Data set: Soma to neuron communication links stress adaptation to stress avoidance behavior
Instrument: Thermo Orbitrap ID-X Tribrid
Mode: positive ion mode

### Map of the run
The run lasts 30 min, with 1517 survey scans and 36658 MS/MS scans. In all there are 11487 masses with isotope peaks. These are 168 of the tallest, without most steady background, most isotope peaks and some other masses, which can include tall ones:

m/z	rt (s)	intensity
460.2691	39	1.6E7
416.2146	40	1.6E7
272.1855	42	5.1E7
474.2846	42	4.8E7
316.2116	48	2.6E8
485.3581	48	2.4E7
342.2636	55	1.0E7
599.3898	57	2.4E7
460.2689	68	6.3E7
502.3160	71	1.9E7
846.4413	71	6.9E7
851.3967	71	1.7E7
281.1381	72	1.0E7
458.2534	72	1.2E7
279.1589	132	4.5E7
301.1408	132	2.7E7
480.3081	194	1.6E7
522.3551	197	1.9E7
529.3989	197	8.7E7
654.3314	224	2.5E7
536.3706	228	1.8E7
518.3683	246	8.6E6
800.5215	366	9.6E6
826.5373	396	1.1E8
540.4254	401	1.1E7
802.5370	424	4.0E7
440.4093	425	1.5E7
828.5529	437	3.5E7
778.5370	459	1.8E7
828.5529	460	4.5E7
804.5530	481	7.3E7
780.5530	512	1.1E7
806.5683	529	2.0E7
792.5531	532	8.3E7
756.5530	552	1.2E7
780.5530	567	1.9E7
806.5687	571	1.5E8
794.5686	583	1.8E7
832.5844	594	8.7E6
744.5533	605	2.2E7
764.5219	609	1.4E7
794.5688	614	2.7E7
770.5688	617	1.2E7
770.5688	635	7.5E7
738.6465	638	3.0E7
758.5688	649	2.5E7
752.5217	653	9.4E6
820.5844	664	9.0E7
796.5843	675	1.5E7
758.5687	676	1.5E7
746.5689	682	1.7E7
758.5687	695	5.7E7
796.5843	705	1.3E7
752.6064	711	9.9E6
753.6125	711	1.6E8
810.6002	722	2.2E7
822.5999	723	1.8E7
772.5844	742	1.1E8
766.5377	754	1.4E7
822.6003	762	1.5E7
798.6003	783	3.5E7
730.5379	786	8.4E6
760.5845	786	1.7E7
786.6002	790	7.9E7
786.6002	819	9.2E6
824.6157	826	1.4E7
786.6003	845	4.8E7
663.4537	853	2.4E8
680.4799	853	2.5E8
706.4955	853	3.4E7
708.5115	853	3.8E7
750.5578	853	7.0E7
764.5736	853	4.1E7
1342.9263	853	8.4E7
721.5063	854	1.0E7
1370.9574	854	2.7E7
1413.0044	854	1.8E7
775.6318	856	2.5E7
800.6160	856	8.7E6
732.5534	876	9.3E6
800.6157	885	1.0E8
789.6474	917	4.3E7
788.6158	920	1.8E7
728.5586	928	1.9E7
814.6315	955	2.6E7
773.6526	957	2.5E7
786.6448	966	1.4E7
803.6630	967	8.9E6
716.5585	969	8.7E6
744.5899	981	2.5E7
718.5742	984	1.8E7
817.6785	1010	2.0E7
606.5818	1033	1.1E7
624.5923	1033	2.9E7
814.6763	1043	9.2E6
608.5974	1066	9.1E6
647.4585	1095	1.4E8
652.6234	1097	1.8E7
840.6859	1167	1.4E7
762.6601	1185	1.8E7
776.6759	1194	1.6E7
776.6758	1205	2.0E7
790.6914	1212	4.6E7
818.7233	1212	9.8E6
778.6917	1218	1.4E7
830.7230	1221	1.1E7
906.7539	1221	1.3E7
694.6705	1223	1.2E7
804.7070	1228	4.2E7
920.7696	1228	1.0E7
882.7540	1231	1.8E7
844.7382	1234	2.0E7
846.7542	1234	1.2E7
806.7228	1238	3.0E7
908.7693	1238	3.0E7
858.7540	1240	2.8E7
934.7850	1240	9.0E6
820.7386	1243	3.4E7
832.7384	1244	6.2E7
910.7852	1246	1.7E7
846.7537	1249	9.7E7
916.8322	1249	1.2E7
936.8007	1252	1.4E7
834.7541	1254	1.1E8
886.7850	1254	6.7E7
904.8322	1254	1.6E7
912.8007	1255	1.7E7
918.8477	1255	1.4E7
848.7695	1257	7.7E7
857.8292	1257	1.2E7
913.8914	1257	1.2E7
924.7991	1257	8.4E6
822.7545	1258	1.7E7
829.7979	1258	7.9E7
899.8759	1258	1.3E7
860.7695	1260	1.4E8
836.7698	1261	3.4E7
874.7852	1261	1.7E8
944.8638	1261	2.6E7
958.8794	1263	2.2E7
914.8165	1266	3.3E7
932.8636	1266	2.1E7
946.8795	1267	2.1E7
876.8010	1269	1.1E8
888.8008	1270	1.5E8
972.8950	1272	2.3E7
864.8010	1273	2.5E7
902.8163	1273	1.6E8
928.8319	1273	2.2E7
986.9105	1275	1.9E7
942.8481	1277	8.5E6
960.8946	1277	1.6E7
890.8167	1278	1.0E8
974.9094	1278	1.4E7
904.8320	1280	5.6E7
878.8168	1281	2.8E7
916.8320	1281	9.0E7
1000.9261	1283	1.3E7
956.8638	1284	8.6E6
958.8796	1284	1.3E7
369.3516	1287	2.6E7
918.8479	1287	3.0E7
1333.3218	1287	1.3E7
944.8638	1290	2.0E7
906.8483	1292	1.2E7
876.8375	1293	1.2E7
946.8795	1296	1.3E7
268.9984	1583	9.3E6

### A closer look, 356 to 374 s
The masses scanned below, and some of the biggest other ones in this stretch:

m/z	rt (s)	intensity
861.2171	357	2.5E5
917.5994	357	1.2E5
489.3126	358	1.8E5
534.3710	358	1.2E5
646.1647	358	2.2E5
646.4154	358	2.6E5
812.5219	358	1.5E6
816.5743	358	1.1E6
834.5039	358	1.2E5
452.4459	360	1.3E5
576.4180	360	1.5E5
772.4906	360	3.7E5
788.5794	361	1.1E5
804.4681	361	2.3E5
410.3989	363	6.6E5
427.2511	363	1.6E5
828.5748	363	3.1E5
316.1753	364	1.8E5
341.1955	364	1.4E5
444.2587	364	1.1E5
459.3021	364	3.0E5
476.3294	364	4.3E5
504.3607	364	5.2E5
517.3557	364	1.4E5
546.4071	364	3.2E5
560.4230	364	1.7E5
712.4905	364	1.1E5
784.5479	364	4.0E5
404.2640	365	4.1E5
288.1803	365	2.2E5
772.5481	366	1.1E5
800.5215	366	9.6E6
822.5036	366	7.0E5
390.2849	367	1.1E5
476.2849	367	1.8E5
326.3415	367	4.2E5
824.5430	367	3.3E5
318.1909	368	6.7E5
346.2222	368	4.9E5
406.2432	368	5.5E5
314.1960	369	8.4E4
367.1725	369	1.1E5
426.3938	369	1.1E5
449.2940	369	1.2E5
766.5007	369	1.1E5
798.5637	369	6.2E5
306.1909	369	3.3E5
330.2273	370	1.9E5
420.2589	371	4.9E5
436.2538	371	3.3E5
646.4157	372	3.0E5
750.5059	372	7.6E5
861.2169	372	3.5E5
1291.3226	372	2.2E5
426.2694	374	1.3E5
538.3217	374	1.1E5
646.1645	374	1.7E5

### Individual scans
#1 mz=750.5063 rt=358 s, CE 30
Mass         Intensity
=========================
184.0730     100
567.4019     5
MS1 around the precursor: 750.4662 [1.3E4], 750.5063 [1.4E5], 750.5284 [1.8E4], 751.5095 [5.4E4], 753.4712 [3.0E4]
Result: Ion C42H73NO8P+, likely [M+H]+ of C42H72NO8P; structure open.
Peaks: 184.0730: C5H15NO4P+

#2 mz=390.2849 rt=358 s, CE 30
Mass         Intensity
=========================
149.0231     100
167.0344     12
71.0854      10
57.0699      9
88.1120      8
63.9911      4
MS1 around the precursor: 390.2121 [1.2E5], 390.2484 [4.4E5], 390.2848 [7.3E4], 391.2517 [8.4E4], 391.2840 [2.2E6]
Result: Ion formula probably C20H40NO6+. Another ion of the same compound would help confirm this. The spectrum may be mixed.
Peaks: 57.0699: C4H9+ | 71.0854: C5H11+ | 88.1120: C5H14N+ | 149.0231: C8H5O3+ | 167.0344: C8H7O4+

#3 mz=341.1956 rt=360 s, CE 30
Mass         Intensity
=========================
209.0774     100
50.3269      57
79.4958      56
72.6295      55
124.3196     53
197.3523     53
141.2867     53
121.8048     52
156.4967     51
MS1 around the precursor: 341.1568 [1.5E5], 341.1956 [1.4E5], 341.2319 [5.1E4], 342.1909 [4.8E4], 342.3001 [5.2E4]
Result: Ion formula probably C18H29O6+. Another ion of the same compound would help confirm this. Much of the strong signal is not assigned to this ion. The spectrum may be mixed.

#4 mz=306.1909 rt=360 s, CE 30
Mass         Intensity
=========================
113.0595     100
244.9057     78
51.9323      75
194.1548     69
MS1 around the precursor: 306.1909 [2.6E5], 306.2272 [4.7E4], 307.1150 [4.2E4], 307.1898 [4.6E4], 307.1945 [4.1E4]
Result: Ion formula C14H28NO6+; adduct and structure open. This scan alone may not settle the call.

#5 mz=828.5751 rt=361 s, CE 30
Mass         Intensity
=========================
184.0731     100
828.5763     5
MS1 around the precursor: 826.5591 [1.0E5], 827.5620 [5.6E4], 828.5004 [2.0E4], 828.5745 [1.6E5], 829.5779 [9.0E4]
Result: Ion formula probably C45H83NO10P+. This scan alone may not settle the call.
Peaks: 184.0731: C5H15NO4P+ | 828.5763: C45H83NO10P+ (precursor)

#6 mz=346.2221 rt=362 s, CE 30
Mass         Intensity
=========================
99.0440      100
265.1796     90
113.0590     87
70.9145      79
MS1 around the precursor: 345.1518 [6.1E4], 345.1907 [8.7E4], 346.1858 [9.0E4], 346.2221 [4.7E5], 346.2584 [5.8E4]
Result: Ion formula probably C17H32NO6+. This scan alone may not settle the call.
Peaks: 99.0440: C5H7O2+ | 113.0590: C6H9O2+ | 265.1796: C16H25O3+

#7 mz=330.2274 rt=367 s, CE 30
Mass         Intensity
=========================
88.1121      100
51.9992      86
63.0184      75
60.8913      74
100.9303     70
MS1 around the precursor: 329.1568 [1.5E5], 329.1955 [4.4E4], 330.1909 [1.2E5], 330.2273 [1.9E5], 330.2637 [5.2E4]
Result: Ion formula probably C17H32NO5+. Much of the strong signal is not assigned to this ion. The spectrum may be mixed.

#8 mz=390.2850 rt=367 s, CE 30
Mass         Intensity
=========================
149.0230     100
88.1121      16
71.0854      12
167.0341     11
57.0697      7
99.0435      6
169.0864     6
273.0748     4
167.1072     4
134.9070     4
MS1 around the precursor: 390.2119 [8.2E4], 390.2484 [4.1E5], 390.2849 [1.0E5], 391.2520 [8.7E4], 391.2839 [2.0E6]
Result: Ion formula probably C20H40NO6+. Another ion of the same compound would help confirm this. The spectrum may be mixed.
Peaks: 57.0697: C4H9+ | 71.0854: C5H11+ | 88.1121: C5H14N+ | 99.0435: C5H7O2+ | 149.0230: C8H5O3+ | 167.0341: C8H7O4+ | 167.1072: C10H15O2+ | 169.0864: C9H13O3+

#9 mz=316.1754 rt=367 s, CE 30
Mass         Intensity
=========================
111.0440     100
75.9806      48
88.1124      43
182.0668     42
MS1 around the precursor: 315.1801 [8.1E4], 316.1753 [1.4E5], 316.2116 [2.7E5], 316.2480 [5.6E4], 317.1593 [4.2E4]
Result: Ion formula probably C15H26NO6+. This scan alone may not settle the call. The spectrum may be mixed.
Peaks: 88.1124: C5H14N+ | 111.0440: C6H7O2+

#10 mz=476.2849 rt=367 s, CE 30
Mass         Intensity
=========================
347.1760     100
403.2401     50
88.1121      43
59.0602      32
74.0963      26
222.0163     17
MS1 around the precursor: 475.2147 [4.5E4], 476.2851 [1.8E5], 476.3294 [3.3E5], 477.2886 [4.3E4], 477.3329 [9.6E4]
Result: By mass alone: 88.1121 C5H14N+, 74.0963 C4H12N+, 59.0602 C2H7N2+. The spectrum may be mixed.

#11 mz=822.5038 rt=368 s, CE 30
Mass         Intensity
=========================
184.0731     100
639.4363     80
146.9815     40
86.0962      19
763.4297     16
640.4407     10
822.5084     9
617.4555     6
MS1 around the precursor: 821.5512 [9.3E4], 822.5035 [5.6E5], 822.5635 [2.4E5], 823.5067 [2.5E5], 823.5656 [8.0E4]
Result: Ion formula C46H74NNaO8P+; adduct and structure open.
Peaks: 86.0962: C5H12N+ | 146.9815: C2H5NaO4P+ | 617.4555: C41H61O4+ | 763.4297: C43H65NaO8P+ | 822.5084: C46H74NNaO8P+ (precursor)

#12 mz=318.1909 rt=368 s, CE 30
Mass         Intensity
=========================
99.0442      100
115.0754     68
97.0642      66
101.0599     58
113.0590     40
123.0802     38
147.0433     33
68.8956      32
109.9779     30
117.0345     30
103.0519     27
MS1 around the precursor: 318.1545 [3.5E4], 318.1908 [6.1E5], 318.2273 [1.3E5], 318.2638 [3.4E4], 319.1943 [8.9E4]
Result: Ion formula probably C15H28NO6+.
Peaks: 97.0642: C6H9O+ | 99.0442: C5H7O2+ | 101.0599: C5H9O2+ | 113.0590: C6H9O2+ | 115.0754: C6H11O2+ | 123.0802: C8H11O+ | 147.0433: C9H7O2+

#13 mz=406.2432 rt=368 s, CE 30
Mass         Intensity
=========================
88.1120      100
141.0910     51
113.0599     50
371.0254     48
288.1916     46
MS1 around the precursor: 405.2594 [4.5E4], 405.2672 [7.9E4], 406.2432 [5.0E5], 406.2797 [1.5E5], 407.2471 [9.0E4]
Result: Ion formula probably C19H36NO8+. This scan alone may not settle the call.
Peaks: 88.1120: C5H14N+ | 113.0599: C6H9O2+ | 141.0910: C8H13O2+

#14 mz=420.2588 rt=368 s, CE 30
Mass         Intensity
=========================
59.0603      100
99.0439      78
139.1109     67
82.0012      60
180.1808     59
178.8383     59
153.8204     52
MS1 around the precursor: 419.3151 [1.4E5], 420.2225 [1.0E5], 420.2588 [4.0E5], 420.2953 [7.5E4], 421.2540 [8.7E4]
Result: Ion formula probably C20H38NO8+. This scan alone may not settle the call. Much of the strong signal is not assigned to this ion.

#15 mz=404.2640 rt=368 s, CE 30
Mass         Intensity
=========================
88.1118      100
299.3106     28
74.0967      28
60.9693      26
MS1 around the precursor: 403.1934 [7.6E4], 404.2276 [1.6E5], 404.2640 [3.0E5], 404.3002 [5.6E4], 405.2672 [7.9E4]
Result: Ion formula probably C20H38NO7+. This scan alone may not settle the call.
Peaks: 74.0967: C4H12N+ | 88.1118: C5H14N+

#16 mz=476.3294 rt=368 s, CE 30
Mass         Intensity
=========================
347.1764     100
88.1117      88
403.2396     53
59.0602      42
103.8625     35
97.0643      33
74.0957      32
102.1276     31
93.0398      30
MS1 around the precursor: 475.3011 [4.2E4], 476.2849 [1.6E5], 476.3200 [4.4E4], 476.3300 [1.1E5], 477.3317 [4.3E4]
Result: Ion formula probably C28H47NO3P+. Another ion of the same compound would help confirm this. The spectrum may be mixed.
Peaks: 74.0957: C4H12N+ | 88.1117: C5H14N+ | 102.1276: C6H16N+ | 347.1764: C20H28O3P+ | 403.2396: C24H36O3P+

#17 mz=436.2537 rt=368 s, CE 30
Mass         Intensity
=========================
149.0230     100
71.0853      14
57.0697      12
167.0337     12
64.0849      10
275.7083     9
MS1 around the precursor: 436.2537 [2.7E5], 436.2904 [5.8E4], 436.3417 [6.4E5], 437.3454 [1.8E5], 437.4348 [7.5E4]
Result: By mass alone: 71.0853 C5H11+, 57.0697 C4H9+. The spectrum may be mixed.

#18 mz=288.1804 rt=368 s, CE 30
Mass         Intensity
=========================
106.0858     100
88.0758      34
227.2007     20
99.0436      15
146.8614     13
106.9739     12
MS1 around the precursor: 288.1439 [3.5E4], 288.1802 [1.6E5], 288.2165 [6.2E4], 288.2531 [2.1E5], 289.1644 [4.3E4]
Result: Ion formula C14H26NO5+; adduct and structure open. This scan alone may not settle the call. The spectrum may be mixed.
Peaks: 88.0758: C4H10NO+ | 99.0436: C5H7O2+ | 106.0858: C4H12NO2+

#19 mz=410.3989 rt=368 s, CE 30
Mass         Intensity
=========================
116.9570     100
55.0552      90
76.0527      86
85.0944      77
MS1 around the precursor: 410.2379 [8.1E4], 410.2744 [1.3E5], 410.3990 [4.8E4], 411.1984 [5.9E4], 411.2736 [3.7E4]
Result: Ion formula probably C26H52NO2+. This scan alone may not settle the call. Much of the strong signal is not assigned to this ion. The spectrum may be mixed.

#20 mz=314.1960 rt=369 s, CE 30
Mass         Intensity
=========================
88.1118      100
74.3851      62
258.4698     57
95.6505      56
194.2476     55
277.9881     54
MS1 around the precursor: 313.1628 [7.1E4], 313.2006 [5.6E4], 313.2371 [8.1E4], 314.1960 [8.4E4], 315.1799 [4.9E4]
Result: Ion formula probably C16H28NO5+. Another ion of the same compound would help confirm this. Much of the strong signal is not assigned to this ion. The spectrum may be mixed.

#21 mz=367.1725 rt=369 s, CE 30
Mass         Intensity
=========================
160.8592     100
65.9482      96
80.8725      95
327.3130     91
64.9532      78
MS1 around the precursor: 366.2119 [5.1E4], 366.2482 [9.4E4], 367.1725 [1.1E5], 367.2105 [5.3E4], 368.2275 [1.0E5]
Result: Ion formula C17H28NaO7+; adduct and structure open. Another ion of the same compound would help confirm this. Much of the strong signal is not assigned to this ion. The spectrum may be mixed.

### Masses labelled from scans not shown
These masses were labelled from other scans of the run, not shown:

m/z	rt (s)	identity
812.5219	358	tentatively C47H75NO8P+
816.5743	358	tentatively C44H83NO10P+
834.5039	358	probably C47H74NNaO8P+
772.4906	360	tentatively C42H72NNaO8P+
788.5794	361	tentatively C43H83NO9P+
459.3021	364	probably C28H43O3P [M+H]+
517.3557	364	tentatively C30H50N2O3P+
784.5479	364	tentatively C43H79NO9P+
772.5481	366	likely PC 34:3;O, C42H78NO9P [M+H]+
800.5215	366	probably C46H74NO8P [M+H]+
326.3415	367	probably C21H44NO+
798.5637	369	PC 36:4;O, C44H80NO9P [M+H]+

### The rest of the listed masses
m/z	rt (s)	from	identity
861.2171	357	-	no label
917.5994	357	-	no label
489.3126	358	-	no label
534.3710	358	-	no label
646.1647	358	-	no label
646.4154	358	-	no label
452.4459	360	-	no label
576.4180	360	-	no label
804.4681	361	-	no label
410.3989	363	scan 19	tentatively C26H52NO2+ (the spectrum may be mixed)
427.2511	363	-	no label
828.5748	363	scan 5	tentatively C45H83NO10P+
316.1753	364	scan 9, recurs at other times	tentatively C15H26NO6+ (the spectrum may be mixed) (perhaps background, or a peak's tail)
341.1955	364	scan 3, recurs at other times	tentatively C18H29O6+ (the spectrum may be mixed) (perhaps background, or a peak's tail)
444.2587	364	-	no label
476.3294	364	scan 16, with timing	probably [M+NH4]+ of the molecule that gives 459.3021 (C28H43O3P)
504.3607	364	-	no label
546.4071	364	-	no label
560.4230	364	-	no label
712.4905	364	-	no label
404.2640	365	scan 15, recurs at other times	tentatively C20H38NO7+ (perhaps background, or a peak's tail)
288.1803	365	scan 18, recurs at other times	probably C14H26NO5+ (the spectrum may be mixed) (perhaps background, or a peak's tail)
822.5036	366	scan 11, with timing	probably [M+Na]+ of the molecule that gives 800.5215 (C46H74NO8P)
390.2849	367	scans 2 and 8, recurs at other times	tentatively C20H40NO6+ (the spectrum may be mixed) (perhaps background, or a peak's tail)
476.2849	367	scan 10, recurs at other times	no label (perhaps background, or a peak's tail)
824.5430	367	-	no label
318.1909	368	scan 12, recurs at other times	tentatively C15H28NO6+ (perhaps background, or a peak's tail)
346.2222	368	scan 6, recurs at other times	tentatively C17H32NO6+ (perhaps background, or a peak's tail)
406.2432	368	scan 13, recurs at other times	tentatively C19H36NO8+ (perhaps background, or a peak's tail)
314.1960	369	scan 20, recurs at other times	tentatively C16H28NO5+ (the spectrum may be mixed) (perhaps background, or a peak's tail)
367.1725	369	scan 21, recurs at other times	probably C17H28NaO7+ (the spectrum may be mixed) (perhaps background, or a peak's tail)
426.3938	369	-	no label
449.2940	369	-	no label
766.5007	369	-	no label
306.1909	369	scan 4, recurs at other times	probably C14H28NO6+ (perhaps background, or a peak's tail)
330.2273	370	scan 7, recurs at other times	tentatively C17H32NO5+ (the spectrum may be mixed) (perhaps background, or a peak's tail)
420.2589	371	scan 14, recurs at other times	tentatively C20H38NO8+ (the spectrum may be mixed) (perhaps background, or a peak's tail)
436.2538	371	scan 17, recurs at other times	no label (perhaps background, or a peak's tail)
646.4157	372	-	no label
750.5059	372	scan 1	probably C42H72NO8P [M+H]+
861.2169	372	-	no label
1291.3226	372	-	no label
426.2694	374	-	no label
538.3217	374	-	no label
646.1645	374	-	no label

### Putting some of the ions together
- At 364 s, 2 masses probably come from one molecule, C28H43O3P: 459.3021 [M+H]+ and 476.3294 [M+NH4]+.
- At 366 s, 2 masses probably come from one molecule, C46H74NO8P: 800.5215 [M+H]+ and 822.5036 [M+Na]+.